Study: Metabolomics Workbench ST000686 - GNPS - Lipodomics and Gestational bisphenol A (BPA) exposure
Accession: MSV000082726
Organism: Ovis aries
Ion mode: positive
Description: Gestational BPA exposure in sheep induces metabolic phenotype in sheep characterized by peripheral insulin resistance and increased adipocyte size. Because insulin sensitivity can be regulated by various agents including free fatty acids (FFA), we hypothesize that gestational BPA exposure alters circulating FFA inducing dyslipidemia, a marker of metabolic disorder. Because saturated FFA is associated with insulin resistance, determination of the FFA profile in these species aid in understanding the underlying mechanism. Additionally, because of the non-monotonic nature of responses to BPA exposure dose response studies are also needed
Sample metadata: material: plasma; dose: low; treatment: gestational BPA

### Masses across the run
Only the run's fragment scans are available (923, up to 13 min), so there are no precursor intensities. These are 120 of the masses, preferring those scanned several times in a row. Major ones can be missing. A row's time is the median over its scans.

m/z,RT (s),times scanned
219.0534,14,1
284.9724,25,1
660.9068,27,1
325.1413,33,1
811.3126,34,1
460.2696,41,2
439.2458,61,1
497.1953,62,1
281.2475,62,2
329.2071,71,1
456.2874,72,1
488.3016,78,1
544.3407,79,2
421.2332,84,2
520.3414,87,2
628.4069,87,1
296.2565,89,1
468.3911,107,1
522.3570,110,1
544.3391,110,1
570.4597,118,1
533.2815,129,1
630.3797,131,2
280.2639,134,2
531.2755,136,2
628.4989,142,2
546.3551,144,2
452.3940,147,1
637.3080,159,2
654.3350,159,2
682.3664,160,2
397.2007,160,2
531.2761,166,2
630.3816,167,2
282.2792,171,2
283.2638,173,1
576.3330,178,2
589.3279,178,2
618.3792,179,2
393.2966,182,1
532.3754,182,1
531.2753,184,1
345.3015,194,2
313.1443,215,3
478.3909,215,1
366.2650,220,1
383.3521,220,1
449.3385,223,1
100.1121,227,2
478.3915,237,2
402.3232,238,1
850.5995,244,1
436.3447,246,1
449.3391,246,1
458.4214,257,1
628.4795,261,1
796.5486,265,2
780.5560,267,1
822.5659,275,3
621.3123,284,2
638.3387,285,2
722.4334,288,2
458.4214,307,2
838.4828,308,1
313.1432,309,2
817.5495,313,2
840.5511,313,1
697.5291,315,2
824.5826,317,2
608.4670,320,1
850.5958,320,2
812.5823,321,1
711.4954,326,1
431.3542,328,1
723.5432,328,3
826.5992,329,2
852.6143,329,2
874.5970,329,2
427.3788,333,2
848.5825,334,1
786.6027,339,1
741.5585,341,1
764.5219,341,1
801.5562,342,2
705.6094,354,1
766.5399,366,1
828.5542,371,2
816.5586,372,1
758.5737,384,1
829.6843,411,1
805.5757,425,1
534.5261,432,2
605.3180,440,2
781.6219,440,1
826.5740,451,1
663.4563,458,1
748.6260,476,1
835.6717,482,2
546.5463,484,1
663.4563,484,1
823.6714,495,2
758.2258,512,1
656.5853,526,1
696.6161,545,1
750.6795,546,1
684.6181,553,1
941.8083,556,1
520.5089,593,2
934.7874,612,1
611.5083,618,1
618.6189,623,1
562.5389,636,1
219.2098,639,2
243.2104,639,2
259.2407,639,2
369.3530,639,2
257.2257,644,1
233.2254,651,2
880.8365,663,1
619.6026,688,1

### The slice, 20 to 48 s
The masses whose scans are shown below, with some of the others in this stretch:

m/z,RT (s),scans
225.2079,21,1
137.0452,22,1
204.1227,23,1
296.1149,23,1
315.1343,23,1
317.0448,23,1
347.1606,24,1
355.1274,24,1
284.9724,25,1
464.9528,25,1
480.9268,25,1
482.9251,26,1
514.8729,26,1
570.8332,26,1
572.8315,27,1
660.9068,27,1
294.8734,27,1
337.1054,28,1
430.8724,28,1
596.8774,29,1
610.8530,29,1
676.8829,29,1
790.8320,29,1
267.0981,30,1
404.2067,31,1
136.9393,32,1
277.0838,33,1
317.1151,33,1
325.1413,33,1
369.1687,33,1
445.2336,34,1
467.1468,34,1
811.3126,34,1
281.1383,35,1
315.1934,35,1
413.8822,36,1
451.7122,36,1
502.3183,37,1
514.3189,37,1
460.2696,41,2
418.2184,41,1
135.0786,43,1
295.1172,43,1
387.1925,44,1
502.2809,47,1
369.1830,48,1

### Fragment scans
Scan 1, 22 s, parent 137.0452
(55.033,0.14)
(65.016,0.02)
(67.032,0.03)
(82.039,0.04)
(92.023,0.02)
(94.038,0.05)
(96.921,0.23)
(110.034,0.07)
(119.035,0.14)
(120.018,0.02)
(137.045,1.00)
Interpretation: Ion C5H5N4O+, likely [M+H]+ of C5H4N4O; structure open.

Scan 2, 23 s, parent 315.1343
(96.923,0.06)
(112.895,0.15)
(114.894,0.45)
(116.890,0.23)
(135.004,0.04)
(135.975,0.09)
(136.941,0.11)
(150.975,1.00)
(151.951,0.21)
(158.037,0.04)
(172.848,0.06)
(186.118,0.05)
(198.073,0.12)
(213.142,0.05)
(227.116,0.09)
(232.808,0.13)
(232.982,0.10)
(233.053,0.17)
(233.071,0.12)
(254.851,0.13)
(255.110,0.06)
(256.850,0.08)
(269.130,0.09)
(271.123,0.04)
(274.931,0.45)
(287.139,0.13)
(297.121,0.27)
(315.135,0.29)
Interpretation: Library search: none. Formula: undetermined. Mass differences fit H2O to 297.121, CO to 287.139.

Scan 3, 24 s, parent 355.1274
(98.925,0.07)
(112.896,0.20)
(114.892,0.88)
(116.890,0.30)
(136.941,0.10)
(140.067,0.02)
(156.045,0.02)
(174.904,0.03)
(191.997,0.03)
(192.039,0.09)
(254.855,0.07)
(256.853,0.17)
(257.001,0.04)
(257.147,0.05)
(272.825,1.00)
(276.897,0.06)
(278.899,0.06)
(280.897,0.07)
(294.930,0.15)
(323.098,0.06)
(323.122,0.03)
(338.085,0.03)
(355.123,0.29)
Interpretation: Ion formula probably C17H20N2NaO5+. This ion alone may not settle the call. Much of the strong signal is not assigned to this ion.

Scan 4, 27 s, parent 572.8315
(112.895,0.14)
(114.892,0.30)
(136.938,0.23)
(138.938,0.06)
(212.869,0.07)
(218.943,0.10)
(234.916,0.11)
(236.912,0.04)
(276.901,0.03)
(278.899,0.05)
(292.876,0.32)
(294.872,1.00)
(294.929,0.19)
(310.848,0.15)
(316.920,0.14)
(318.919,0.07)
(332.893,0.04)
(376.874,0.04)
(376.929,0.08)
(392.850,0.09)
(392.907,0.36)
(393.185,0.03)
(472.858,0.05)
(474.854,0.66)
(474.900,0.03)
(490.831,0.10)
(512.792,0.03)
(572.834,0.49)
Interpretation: Reads as inorganic or metal-containing ion.

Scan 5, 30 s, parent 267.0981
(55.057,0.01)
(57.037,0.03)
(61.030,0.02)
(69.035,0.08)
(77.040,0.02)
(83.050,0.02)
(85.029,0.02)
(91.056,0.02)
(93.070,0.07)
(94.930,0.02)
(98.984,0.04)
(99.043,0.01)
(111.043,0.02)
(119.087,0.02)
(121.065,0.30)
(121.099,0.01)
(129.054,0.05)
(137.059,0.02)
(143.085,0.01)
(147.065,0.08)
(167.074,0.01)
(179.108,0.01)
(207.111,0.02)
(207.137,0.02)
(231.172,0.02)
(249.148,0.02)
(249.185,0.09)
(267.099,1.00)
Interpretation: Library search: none. Formula candidates: C12H15N2O5+, score 0.50. Top candidate: [M+H]+ of C12H14N2O5. If C12H15N2O5+: fragment formulas: 179.108 C11H15O2+, 147.065 C6H11O4+, 143.085 C11H11+, 137.059 C8H9O2+, 129.054 C6H9O3+, 121.065 C8H9O+, 111.043 C6H7O2+, 99.043 C5H7O2+, 93.070 C7H9+, 85.029 C4H5O2+, 83.050 C5H7O+, 77.040 C6H5+.

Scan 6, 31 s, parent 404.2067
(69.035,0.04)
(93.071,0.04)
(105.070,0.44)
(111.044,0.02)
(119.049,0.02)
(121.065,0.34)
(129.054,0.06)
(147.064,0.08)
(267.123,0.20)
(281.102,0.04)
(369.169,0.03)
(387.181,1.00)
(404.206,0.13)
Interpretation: Ion C22H30NO6+, likely [M+NH4]+ of C22H26O6; structure open.
Annotated peaks: 105.070 C8H9+ | 121.065 C8H9O+ | 129.054 C6H9O3+ | 147.064 C6H11O4+ | 267.123 C14H19O5+ | 387.181 C22H27O6+ | 404.206 C22H30NO6+ (precursor)
Possible structures for C22H26O6 [M+NH4]+ (probability): 0.47 Cc1ccc(C2OC3COC(c4ccc(C)cc4)OC3C(C(O)CO)O2)cc1 | 0.06 Cc1cccc(C2OC3COC(c4cccc(C)c4)OC3C(C(O)CO)O2)c1 | 0.05 Cc1ccccc1C1OC2COC(c3ccccc3C)OC2C(C(O)CO)O1 | 0.04 Cc1ccc(C2OCC(C3OC(c4ccc(C)cc4)OC3C(O)CO)O2)cc1 | 0.38 something else

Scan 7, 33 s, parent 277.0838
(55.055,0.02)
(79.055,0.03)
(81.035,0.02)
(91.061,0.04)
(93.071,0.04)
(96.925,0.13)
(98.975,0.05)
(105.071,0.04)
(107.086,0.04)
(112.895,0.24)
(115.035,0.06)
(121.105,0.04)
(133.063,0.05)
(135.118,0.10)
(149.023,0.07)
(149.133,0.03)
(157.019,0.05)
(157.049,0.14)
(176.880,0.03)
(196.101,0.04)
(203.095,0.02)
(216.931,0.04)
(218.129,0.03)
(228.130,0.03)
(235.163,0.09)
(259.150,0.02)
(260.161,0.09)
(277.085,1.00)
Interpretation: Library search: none. Formula: undetermined. By mass alone: 135.118 C10H15+, 107.086 C8H11+, 105.071 C8H9+, 81.035 C5H5O+, 79.055 C6H7+, 55.055 C4H7+.

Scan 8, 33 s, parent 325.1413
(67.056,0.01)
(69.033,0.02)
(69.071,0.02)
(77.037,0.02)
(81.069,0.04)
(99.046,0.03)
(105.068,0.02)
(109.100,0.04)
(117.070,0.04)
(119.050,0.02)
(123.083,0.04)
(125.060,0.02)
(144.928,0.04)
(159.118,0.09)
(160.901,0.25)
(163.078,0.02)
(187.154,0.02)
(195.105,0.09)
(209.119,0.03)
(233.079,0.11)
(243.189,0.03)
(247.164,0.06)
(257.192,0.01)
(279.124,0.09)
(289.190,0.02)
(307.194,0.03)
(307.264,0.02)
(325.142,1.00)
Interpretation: Ion formula probably C15H21N2O6+. This spectrum alone may not be enough to confirm it.

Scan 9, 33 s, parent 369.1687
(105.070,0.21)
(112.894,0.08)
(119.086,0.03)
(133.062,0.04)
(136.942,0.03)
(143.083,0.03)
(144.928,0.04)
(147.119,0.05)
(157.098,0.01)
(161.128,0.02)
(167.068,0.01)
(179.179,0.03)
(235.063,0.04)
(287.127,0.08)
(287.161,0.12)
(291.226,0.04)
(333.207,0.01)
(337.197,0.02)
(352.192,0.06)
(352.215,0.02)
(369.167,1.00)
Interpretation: Ion formula probably C20H26NaO5+.
Annotated peaks: 105.070 C8H9+ | 119.086 C9H11+ | 133.062 C7H10NaO+ | 167.068 C7H12NaO3+ | 179.179 C13H23+ | 287.161 C16H24NaO3+ | 369.167 C20H26NaO5+ (precursor)

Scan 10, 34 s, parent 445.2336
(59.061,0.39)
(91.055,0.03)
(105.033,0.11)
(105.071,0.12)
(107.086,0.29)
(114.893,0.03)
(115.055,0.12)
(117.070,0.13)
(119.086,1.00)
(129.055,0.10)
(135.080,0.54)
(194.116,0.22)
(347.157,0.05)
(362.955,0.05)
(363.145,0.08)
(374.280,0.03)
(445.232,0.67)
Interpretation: Ion formula probably C24H33N2O6+. This ion alone may not settle the call.
Annotated peaks: 59.061 C2H7N2+ | 105.033 C7H5O+ | 105.071 C8H9+ | 107.086 C8H11+ | 115.055 C9H7+ | 117.070 C9H9+ | 119.086 C9H11+ | 129.055 C6H9O3+ | 135.080 C9H11O+ | 194.116 C11H16NO2+ | 347.157 C18H23N2O5+ | 445.232 C24H33N2O6+ (precursor)

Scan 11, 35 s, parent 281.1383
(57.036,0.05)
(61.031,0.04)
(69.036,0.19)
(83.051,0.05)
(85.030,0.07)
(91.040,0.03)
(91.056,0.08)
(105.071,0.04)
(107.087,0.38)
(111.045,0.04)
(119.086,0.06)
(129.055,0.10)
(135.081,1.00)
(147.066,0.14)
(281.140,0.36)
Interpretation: Ion formula C15H21O5+; adduct and structure open.
Annotated peaks: 85.030 C4H5O2+ | 107.087 C8H11+ | 119.086 C9H11+ | 129.055 C6H9O3+ | 135.081 C9H11O+ | 147.066 C6H11O4+ | 281.140 C15H21O5+ (precursor)
Possible structures for C15H22O6 [M+H-H2O]+ (probability): 0.27 Cc1ccc(C2OC(CO)C(O)C(C(O)CO)O2)cc1C | 0.09 Cc1ccc(C2OCC(O)C(C(O)C(O)CO)O2)cc1C | 0.07 Cc1ccc(C2OCC(O)C(C(O)C(O)CO)O2)c(C)c1 | 0.57 something else

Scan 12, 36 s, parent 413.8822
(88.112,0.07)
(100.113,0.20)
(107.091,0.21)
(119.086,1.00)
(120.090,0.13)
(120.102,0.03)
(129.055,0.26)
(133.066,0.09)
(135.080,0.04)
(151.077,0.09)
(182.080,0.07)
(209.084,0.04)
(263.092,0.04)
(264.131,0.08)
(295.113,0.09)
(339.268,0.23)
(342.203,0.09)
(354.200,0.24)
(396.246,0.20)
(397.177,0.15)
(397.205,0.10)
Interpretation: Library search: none. Formula: undetermined. By mass alone: 119.086 C9H11+, 100.113 C6H14N+, 88.112 C5H14N+.

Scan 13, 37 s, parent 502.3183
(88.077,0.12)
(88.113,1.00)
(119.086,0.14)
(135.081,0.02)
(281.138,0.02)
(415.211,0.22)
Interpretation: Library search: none. Formula: undetermined. By mass alone: 119.086 C9H11+, 88.077 C4H10NO+.

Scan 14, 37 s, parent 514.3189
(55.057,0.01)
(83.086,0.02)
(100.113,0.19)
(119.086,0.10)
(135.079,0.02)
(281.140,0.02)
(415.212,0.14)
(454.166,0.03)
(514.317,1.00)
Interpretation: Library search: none. Formula candidates: C30H44NO6+, score 0.38. By mass alone: 119.086 C9H11+, 100.113 C6H14N+, 83.086 C6H11+.

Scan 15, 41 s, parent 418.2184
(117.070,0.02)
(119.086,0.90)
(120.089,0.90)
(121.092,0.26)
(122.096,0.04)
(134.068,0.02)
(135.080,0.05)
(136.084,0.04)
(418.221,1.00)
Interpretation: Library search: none. Formula candidates: C18H32N3O8+, score 0.15. By mass alone: 119.086 C9H11+.

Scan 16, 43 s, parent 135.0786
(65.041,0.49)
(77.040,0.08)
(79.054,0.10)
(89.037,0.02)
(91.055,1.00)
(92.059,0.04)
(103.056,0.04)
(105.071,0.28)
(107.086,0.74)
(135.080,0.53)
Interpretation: Ion C9H11O+, likely [M+H]+ of C9H10O; structure open.
Annotated peaks: 79.054 C6H7+ | 91.055 C7H7+ | 105.071 C8H9+ | 107.086 C8H11+ | 135.080 C9H11O+ (precursor)
Possible structures for C9H10O [M+H]+ (probability): 0.21 Phenylacetone, CC(=O)Cc1ccccc1 | 0.12 2,4-Dimethylbenzaldehyde, Cc1ccc(C=O)c(C)c1 | 0.03 3,4-Dimethylbenzaldehyde, Cc1ccc(C=O)cc1C | 0.64 something else

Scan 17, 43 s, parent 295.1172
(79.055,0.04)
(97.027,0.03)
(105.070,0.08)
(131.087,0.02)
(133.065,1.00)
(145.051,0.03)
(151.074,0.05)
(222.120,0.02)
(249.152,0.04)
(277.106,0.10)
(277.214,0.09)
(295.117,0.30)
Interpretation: Ion formula C15H19O6+; adduct and structure open. This scan alone may not settle the call.
Annotated peaks: 79.055 C6H7+ | 105.070 C8H9+ | 133.065 C9H9O+ | 151.074 C9H11O2+ | 277.106 C15H17O5+ | 295.117 C15H19O6+ (precursor)

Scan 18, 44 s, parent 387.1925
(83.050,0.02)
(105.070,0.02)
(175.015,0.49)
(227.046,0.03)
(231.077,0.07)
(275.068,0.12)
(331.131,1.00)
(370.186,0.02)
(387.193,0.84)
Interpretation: Ion formula probably C21H27N2O5+. This ion alone may not settle the call.
Annotated peaks: 231.077 C12H11N2O3+ | 275.068 C13H11N2O5+ | 331.131 C17H19N2O5+ | 387.193 C21H27N2O5+ (precursor)

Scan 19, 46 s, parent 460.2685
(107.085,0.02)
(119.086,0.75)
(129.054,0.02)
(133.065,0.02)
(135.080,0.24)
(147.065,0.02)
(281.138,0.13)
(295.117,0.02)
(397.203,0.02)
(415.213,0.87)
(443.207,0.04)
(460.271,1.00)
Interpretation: Ion formula probably C26H38NO6+.
Annotated peaks: 119.086 C9H11+ | 135.080 C9H11O+ | 281.138 C15H21O5+ | 415.213 C24H31O6+ | 460.271 C26H38NO6+ (precursor)

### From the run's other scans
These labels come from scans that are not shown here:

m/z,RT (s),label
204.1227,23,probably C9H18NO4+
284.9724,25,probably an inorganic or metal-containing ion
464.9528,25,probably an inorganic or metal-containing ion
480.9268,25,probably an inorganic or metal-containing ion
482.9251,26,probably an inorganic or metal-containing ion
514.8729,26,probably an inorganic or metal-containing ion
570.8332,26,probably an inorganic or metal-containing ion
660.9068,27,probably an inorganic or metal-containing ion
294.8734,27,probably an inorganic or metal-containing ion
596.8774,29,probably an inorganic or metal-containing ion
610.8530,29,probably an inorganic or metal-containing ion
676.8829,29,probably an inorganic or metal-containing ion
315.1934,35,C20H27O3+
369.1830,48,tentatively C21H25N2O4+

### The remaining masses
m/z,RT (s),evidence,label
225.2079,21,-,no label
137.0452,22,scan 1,probably C5H4N4O [M+H]+
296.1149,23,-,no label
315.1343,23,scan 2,no label
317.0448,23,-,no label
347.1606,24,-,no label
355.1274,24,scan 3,tentatively C17H20N2NaO5+ (the spectrum may be mixed)
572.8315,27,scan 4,probably an inorganic or metal-containing ion
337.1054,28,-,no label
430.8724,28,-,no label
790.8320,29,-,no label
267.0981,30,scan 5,no label
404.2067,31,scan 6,probably C22H26O6 [M+NH4]+
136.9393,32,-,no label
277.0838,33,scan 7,no label
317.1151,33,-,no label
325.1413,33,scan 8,tentatively C15H21N2O6+
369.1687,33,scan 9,tentatively C20H26NaO5+
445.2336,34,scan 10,tentatively C24H33N2O6+
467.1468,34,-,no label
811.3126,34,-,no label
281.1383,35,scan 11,C15H21O5+
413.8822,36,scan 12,no label
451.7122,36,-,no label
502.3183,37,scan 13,no label
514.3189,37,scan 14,no label
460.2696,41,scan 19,tentatively C26H38NO6+
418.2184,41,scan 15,no label
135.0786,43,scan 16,probably C9H10O [M+H]+
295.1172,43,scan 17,probably C15H19O6+
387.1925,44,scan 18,tentatively C21H27N2O5+
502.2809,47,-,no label